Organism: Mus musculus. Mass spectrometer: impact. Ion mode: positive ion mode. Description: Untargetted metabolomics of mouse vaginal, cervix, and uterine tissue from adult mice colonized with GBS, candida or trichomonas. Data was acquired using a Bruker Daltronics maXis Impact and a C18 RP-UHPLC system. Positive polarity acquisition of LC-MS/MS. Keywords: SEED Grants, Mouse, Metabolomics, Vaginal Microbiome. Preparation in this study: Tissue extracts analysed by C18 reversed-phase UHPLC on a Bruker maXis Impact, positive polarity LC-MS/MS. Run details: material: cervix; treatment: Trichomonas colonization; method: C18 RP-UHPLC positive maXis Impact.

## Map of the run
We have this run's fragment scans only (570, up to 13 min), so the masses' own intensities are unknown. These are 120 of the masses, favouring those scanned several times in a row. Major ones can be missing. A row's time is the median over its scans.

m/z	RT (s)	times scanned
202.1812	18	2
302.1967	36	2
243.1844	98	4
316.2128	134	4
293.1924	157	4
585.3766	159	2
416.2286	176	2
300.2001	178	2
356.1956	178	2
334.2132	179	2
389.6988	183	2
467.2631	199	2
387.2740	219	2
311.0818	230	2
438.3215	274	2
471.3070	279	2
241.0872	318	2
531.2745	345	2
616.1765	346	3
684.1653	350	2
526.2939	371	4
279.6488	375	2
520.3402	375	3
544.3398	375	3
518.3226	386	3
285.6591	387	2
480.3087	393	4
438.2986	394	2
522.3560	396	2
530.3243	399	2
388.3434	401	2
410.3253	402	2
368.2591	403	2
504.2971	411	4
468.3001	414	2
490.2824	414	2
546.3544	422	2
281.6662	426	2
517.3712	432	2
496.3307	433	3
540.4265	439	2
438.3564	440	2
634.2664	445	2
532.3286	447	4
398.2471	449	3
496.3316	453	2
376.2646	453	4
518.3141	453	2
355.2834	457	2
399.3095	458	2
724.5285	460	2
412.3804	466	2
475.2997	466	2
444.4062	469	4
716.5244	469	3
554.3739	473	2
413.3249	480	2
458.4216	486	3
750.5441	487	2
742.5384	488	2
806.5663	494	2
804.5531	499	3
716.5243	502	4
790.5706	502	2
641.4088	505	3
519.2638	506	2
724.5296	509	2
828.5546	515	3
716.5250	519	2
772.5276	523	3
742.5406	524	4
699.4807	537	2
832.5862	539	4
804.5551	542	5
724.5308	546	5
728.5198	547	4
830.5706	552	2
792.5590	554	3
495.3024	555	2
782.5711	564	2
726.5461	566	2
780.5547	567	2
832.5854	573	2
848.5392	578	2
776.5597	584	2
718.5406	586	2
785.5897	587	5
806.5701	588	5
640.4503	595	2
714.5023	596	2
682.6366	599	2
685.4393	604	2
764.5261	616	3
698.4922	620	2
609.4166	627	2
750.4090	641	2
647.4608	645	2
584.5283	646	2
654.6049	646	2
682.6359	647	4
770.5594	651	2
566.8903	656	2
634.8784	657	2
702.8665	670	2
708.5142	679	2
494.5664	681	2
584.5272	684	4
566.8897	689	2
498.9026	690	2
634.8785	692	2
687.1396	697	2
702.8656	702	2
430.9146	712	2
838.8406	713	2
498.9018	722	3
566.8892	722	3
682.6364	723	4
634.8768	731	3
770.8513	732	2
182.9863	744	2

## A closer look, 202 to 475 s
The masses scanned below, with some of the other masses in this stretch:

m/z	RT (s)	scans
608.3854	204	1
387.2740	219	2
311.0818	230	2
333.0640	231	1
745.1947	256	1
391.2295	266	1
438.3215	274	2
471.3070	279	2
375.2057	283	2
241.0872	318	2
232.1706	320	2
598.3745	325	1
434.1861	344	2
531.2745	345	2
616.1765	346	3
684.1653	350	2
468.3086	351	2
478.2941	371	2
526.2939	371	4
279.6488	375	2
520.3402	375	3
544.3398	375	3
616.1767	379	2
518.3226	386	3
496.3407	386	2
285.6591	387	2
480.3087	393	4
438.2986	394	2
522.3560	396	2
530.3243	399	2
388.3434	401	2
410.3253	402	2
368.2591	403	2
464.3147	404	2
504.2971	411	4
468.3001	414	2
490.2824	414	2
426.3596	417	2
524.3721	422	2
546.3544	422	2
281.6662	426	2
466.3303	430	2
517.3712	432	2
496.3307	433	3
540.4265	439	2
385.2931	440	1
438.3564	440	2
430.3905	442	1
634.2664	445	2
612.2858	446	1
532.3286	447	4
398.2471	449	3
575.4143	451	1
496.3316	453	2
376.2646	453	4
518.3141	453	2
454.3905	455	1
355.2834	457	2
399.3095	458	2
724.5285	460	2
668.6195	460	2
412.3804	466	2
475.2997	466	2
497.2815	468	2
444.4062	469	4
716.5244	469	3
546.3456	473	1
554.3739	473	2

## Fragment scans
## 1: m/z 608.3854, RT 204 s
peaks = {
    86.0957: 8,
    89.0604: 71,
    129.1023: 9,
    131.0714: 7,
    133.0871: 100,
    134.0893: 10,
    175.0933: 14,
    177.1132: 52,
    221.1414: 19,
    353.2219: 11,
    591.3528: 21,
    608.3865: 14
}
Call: The ion is C26H58NO14+. Estimated probability 0.99. Class: Organooxygen compounds.
Annotated peaks:
  89.0604: C4H9O2+
  131.0714: C6H11O3+
  133.0871: C6H13O3+
  177.1132: C8H17O4+
  221.1414: C13H19NO2+•
  608.3865: C26H58NO14+ (precursor)

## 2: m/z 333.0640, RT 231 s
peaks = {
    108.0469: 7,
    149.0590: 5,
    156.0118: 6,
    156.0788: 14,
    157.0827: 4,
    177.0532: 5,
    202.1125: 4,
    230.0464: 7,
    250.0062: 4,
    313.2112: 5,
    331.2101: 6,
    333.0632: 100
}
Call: Likely formula C12H14N4O4S ([M+Na]+, ion C12H14N4NaO4S+). Estimated probability 0.93. Class: Benzene and substituted derivatives.
Annotated peaks:
  149.0590: C7H10NaO2+
  156.0118: C6H6NO2S+
  156.0788: C9H11NNa+
  177.0532: C8H10NaO3+
  333.0632: C12H14N4NaO4S+ (precursor)

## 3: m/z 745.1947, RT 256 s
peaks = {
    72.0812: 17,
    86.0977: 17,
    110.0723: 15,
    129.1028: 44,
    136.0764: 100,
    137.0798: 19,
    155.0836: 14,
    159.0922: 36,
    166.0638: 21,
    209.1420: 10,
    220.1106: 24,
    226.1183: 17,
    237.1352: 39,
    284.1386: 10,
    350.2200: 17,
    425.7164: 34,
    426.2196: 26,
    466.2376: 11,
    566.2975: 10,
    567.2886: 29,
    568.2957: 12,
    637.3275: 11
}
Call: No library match. No confident formula. Small ions: 159.0922 C10H11N2+, 86.0977 C5H12N+, 72.0812 C4H10N+. Commonly read as 159.0922 (tryptophan immonium), 86.0977 (leucine or isoleucine immonium), though other structures fit.

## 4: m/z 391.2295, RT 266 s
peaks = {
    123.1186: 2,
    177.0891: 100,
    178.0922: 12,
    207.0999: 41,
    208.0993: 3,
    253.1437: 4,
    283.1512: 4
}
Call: C15H30N6O6, seen as [M+H]+. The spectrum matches Hexa(methoxymethyl)melamine, COCN(COC)c1nc(N(COC)COC)nc(N(COC)COC)n1 (MSI level 2). (Organonitrogen compounds).
Annotated peaks:
  177.0891: C7H9N6+

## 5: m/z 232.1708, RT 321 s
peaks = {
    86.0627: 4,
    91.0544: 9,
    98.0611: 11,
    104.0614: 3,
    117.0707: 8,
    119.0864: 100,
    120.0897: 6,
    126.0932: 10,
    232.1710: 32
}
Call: Likely formula C15H21NO ([M+H]+, ion C15H22NO+). Estimated probability 0.94. Class: Benzene and substituted derivatives.
Annotated peaks:
  91.0544: C7H7+
  98.0611: C5H8NO+
  117.0707: C9H9+
  119.0864: C9H11+
  232.1710: C15H22NO+ (precursor)

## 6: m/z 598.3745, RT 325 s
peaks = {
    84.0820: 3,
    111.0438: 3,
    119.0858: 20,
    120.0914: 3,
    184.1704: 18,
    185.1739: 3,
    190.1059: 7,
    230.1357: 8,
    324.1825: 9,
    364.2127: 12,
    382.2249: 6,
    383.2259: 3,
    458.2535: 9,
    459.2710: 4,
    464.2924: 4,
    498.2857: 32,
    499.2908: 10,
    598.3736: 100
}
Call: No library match. No confident formula. Small ions: 119.0858 C9H11+, 84.0820 C5H10N+.

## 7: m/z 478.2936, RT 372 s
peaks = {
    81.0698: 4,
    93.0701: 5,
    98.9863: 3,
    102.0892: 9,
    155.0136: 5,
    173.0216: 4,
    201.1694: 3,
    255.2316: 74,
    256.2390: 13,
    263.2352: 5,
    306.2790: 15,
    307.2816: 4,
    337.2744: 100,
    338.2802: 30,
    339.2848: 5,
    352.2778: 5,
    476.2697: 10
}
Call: Fragments are those of a lysophosphatidylethanolamine. Mass fits LPE 18:2, C23H44NO7P, as [M+H]+. The chain is known only by its carbons and double bonds.
Annotated peaks:
  81.0698: C6H9+
  93.0701: C7H9+
  337.2744: C21H37O3+

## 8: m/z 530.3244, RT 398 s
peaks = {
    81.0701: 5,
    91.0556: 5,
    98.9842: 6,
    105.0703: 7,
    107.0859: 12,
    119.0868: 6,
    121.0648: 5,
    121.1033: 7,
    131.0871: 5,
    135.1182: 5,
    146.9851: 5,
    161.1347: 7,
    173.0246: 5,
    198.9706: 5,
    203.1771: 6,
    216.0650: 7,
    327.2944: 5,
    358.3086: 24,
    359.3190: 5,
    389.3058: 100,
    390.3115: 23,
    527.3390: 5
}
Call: The ion is C27H49NO7P+. Estimated probability 1.00. Class: Glycerophospholipids.
Annotated peaks:
  81.0701: C6H9+
  91.0556: C7H7+
  98.9842: H4O4P+
  105.0703: C8H9+
  107.0859: C8H11+
  119.0868: C9H11+
  121.0648: C8H9O+
  131.0871: C10H11+
  135.1182: C10H15+
  146.9851: C4H4O4P+
  216.0650: C5H15NO6P+
  359.3190: C21H43O4+
  389.3058: C25H41O3+

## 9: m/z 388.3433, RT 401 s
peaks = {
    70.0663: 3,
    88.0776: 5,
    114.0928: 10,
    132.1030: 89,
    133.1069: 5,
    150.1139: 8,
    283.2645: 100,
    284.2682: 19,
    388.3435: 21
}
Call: The ion is C22H46NO4+. Estimated probability 1.00. Class: Fatty Acyls.
Annotated peaks:
  114.0928: C6H12NO+
  132.1030: C6H14NO2+
  150.1139: C6H16NO3+
  283.2645: C18H35O2+
  388.3435: C22H46NO4+ (precursor)

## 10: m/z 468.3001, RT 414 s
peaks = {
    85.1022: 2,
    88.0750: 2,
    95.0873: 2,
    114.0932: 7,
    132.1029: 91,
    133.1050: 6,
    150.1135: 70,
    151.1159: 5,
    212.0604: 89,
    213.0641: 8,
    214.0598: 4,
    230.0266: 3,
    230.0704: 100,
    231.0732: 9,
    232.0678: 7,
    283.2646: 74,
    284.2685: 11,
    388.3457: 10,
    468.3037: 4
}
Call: Likely formula C22H45NO7S ([M+H]+, ion C22H46NO7S+). Estimated probability 0.94.
Candidates for C22H45NO7S [M+H]+, with the chance of each:
  0.22 CCCCCCCCCCCCCCCC(=O)OCCN(CCO)CCOS(=O)(=O)O (in silico)
  0.78 other
Annotated peaks:
  132.1029: C6H14NO2+
  150.1135: C6H16NO3+
  212.0604: C6H14NO5S+
  230.0704: C6H16NO6S+
  283.2646: C18H35O2+
  388.3457: C22H46NO4+ loss of SO3
  468.3037: C22H46NO7S+ (precursor)

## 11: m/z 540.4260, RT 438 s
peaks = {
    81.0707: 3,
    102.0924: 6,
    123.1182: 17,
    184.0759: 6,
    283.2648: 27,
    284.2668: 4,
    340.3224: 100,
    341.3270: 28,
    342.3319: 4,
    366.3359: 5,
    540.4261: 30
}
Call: Likely formula C31H57NO6 ([M+H]+, ion C31H58NO6+). Estimated probability 0.81. Class: Fatty Acyls.
Candidates for C31H57NO6 [M+H]+, with the chance of each:
  0.23 CCCCCCCCCCCCCCCC(=O)OCCN1C(C)(C)CC(OC(=O)CCC(=O)O)CC1(C)C (in silico)
  0.77 other
Annotated peaks:
  102.0924: C5H12NO+
  123.1182: C9H15+
  184.0759: C12H10NO+
  283.2648: C18H35O2+
  340.3224: C21H42NO2+
  540.4261: C31H58NO6+ (precursor)

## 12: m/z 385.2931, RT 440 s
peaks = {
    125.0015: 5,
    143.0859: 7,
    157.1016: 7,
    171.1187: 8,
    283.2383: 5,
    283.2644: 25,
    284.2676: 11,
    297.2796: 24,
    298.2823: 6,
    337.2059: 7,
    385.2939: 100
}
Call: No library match. No confident formula. Small ions: 171.1187 C13H15+, 157.1016 C12H13+, 143.0859 C11H11+.

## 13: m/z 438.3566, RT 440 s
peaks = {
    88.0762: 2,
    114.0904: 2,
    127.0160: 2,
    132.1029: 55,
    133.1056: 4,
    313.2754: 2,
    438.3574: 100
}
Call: Likely formula C24H49NO4 ([M+Na]+, ion C24H49NNaO4+). Estimated probability 0.80.
Candidates for C24H49NO4 [M+Na]+, with the chance of each:
  0.46 CCCCCCCCCCCCCCCCCC(=O)OCCN(CCO)CCO
  0.54 other
Annotated peaks:
  132.1029: C6H14NO2+
  313.2754: C19H37O3+
  438.3574: C24H49NNaO4+ (precursor)

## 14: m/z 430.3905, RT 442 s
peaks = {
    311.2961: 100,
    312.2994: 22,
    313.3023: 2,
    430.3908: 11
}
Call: [M]+ of C25H52NO4; a weak lead is bis(2-hydroxyethyl)-methyl-(2-octadecanoyloxyethyl)azanium, CCCCCCCCCCCCCCCCCC(=O)OCC[N+](C)(CCO)CCO or something close to it. Estimated probability 0.62.
Annotated peaks:
  311.2961: C20H39O2+
  430.3908: C25H52NO4+ (precursor)

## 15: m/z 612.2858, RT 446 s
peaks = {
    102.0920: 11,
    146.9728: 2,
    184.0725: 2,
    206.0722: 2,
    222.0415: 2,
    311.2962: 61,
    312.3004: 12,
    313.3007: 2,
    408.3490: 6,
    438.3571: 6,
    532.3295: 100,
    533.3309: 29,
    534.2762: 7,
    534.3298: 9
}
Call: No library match. No confident formula. Mass differences fit SO3 to 532.3295. Small ions: 102.0920 C5H12NO+.

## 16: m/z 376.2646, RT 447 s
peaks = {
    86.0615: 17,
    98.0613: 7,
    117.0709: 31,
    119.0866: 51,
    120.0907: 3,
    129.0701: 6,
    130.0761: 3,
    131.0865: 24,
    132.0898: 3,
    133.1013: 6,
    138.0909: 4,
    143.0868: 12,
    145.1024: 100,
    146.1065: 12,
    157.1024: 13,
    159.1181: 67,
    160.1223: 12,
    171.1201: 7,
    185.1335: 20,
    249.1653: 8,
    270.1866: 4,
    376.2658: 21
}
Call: Likely formula C26H33NO ([M+H]+, ion C26H34NO+). Estimated probability 0.88.
Annotated peaks:
  86.0615: C4H8NO+
  98.0613: C5H8NO+
  117.0709: C9H9+
  119.0866: C9H11+
  129.0701: C10H9+
  131.0865: C10H11+
  133.1013: C10H13+
  143.0868: C11H11+
  145.1024: C11H13+
  157.1024: C12H13+
  159.1181: C12H15+
  185.1335: C14H17+
  249.1653: C19H21+
  376.2658: C26H34NO+ (precursor)

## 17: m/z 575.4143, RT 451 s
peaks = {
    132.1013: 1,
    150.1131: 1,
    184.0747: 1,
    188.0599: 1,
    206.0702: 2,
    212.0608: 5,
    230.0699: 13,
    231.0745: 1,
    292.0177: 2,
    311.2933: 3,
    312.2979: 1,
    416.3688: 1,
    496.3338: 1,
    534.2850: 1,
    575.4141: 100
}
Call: The ion is C29H60NaO9+. This ion alone may not settle the call.

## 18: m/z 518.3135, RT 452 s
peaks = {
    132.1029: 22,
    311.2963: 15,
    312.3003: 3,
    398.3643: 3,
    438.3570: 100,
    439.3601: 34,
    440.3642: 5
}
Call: Likely formula C24H49NO7S ([M+Na]+, ion C24H49NNaO7S+). Estimated probability 0.89.
Candidates for C24H49NO7S [M+Na]+, with the chance of each:
  0.21 CCCCCCCCCCCCCCCCCC(=O)OCCN(CCO)CCOS(=O)(=O)O (in silico)
  0.79 other
Annotated peaks:
  132.1029: C6H14NO2+
  311.2963: C20H39O2+
  438.3570: C24H49NNaO4+ loss of SO3

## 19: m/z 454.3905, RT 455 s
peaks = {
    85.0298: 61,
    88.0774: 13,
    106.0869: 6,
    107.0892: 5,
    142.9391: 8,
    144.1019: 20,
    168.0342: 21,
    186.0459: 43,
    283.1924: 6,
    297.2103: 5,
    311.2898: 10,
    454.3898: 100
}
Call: The ion is C27H52NO4+.

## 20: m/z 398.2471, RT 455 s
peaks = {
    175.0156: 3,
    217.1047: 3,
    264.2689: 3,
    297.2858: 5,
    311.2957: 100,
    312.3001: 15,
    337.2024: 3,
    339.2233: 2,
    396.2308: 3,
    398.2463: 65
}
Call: Appears at about the same time as scan 16, and the two masses fit one molecule, C26H33NO, as [M+H]+ there and [M+Na]+ here. The ion is then C26H33NNaO+.

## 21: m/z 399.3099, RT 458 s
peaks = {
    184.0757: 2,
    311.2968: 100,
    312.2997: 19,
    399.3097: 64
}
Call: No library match. Formula candidates: C23H43O5+ 0.15.

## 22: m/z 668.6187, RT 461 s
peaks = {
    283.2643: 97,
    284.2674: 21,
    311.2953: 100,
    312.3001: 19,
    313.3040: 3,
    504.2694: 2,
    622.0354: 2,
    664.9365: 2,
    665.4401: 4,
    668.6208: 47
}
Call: Ion formula probably C41H82NO5+.
Annotated peaks:
  283.2643: C18H35O2+
  311.2953: C20H39O2+
  668.6208: C41H82NO5+ (precursor)

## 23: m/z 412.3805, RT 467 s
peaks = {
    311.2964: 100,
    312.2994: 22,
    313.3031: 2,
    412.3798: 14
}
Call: Ion formula probably C25H50NO3+. Estimated probability 0.74.
Candidates for C25H50NO3 [M]+, with the chance of each:
  0.24 2-(4-methylmorpholin-4-ium-4-yl)ethyl octadecanoate, CCCCCCCCCCCCCCCCCC(=O)OCC[N+]1(C)CCOCC1
  0.76 other
Annotated peaks:
  311.2964: C20H39O2+
  412.3798: C25H50NO3+ (precursor)

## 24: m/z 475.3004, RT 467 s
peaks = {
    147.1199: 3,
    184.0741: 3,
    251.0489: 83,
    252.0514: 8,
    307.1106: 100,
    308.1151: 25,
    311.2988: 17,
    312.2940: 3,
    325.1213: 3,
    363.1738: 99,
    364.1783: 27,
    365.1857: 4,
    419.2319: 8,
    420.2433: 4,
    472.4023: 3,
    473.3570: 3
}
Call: Likely formula C28H43O4P ([M+H]+, ion C28H44O4P+). Estimated probability 0.90. Class: Organic phosphoric acids and derivatives.
Annotated peaks:
  251.0489: C12H12O4P+
  307.1106: C16H20O4P+
  363.1738: C20H28O4P+

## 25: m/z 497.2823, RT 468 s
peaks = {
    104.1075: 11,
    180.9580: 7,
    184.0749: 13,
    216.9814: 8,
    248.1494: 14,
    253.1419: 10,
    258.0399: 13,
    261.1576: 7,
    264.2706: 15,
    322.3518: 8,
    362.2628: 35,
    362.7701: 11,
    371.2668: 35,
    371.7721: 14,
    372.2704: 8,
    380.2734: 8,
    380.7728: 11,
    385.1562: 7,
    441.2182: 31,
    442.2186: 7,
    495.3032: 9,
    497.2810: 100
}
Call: Comes out with scan 24, and the two masses fit one molecule, C28H43O4P, as [M+H]+ there and [M+Na]+ here. Without that clue: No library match. No confident formula. Small ions: 104.1075 C5H14NO+. Commonly read as 104.1075 (choline), though other structures fit.

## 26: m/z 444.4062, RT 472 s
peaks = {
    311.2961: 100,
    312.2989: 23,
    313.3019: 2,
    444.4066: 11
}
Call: Ion formula probably C26H54NO4+. Estimated probability 0.68.
Candidates for C26H54NO4 [M]+, with the chance of each:
  0.11 CCCCCCCCCCCCCCCCCC(=O)OCC[N+](C)(C)CCOCCO (in silico)
  0.89 other
Annotated peaks:
  311.2961: C20H39O2+
  444.4066: C26H54NO4+ (precursor)

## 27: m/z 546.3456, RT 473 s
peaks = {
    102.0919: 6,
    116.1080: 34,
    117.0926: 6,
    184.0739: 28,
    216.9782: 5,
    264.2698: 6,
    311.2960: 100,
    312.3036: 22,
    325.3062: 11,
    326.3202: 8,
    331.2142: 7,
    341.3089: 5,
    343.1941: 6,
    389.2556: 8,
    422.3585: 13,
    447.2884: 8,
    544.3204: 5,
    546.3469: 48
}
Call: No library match. Formula candidates: C31H48NO7+ 0.24. Small ions: 117.0926 C6H13O2+, 116.1080 C6H14NO+, 102.0919 C5H12NO+.

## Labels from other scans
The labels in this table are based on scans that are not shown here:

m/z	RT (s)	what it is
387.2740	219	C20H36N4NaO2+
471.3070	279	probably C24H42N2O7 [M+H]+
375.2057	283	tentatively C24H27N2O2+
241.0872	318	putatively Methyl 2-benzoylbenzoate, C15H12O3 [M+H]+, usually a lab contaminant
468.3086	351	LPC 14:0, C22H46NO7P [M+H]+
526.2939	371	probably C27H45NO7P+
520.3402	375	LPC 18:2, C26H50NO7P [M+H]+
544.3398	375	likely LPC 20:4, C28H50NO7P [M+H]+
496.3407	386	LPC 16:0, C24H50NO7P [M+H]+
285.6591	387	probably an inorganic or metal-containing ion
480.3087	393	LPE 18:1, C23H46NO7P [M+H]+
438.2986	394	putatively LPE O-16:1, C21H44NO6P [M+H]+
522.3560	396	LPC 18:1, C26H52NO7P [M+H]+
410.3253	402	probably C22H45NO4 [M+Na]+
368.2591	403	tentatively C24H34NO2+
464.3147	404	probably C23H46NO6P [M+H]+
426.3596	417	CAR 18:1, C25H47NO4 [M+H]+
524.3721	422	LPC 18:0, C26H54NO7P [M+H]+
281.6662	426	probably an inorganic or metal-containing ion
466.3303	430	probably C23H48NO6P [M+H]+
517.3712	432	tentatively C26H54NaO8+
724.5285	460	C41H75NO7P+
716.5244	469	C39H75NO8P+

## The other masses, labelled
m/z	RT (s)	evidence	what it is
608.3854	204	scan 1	C26H58NO14+
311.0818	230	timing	probably [M+H]+ of the molecule that gives 333.0640 (C12H14N4O4S)
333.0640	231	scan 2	probably C12H14N4O4S [M+Na]+
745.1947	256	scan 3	unlabelled
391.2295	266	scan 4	putatively Hexa(methoxymethyl)melamine, C15H30N6O6 [M+H]+, usually a lab contaminant
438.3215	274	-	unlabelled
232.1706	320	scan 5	probably C15H21NO [M+H]+
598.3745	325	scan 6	unlabelled
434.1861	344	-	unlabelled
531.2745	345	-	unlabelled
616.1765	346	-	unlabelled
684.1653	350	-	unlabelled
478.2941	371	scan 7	LPE 18:2, C23H44NO7P [M+H]+
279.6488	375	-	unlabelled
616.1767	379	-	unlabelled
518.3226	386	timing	probably [M+Na]+ of the molecule that gives 496.3407 (LPC 16:0)
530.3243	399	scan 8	C27H49NO7P+
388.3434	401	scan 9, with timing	probably [M+H]+ of the molecule that gives 410.3253 (C22H45NO4)
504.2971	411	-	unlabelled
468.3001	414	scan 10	probably C22H45NO7S [M+H]+
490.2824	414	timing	probably [M+Na]+ of the molecule that gives 468.3001 (C22H45NO7S)
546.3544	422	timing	probably [M+Na]+ of the molecule that gives 524.3721 (LPC 18:0)
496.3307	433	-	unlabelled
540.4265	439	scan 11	probably C31H57NO6 [M+H]+
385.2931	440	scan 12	unlabelled
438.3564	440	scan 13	probably C24H49NO4 [M+Na]+
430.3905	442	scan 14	tentatively bis(2-hydroxyethyl)-methyl-(2-octadecanoyloxyethyl)azanium or an isomer, C25H52NO4 [M]+, usually a lab contaminant
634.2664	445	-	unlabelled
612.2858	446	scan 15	unlabelled
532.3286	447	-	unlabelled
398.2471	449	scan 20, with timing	probably [M+Na]+ of the molecule that gives 376.2646 (C26H33NO)
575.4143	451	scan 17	probably C29H60NaO9+
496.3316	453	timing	probably [M+H]+ of the molecule that gives 518.3141 (C24H49NO7S)
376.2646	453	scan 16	probably C26H33NO [M+H]+
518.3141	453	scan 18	probably C24H49NO7S [M+Na]+
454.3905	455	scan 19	probably C27H52NO4+
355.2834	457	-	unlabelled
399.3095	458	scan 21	unlabelled
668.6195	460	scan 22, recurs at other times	tentatively C41H82NO5+ (perhaps background, or a peak's tail)
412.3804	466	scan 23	tentatively C25H50NO3+
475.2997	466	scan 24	probably C28H43O4P [M+H]+
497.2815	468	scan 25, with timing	probably [M+Na]+ of the molecule that gives 475.2997 (C28H43O4P)
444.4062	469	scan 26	tentatively C26H54NO4+
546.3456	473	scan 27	unlabelled
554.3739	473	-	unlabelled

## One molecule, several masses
- At 231 s, 2 masses probably come from one molecule, C12H14N4O4S: 333.0640 [M+Na]+ and 311.0818 [M+H]+.
- At 386 s, 2 masses probably come from one molecule, LPC 16:0 (C24H50NO7P): 496.3407 [M+H]+ and 518.3226 [M+Na]+.
- At 402 s, 2 masses probably come from one molecule, C22H45NO4: 410.3253 [M+Na]+ and 388.3434 [M+H]+.
- At 414 s, 2 masses probably come from one molecule, C22H45NO7S: 468.3001 [M+H]+ and 490.2824 [M+Na]+.
- At 422 s, 2 masses probably come from one molecule, LPC 18:0 (C26H54NO7P): 524.3721 [M+H]+ and 546.3544 [M+Na]+.
- At 453 s, 2 masses probably come from one molecule, C26H33NO: 376.2646 [M+H]+ and 398.2471 [M+Na]+.
- At 453 s, 2 masses probably come from one molecule, C24H49NO7S: 518.3141 [M+Na]+ and 496.3316 [M+H]+.
- At 466 s, 2 masses probably come from one molecule, C28H43O4P: 475.2997 [M+H]+ and 497.2815 [M+Na]+.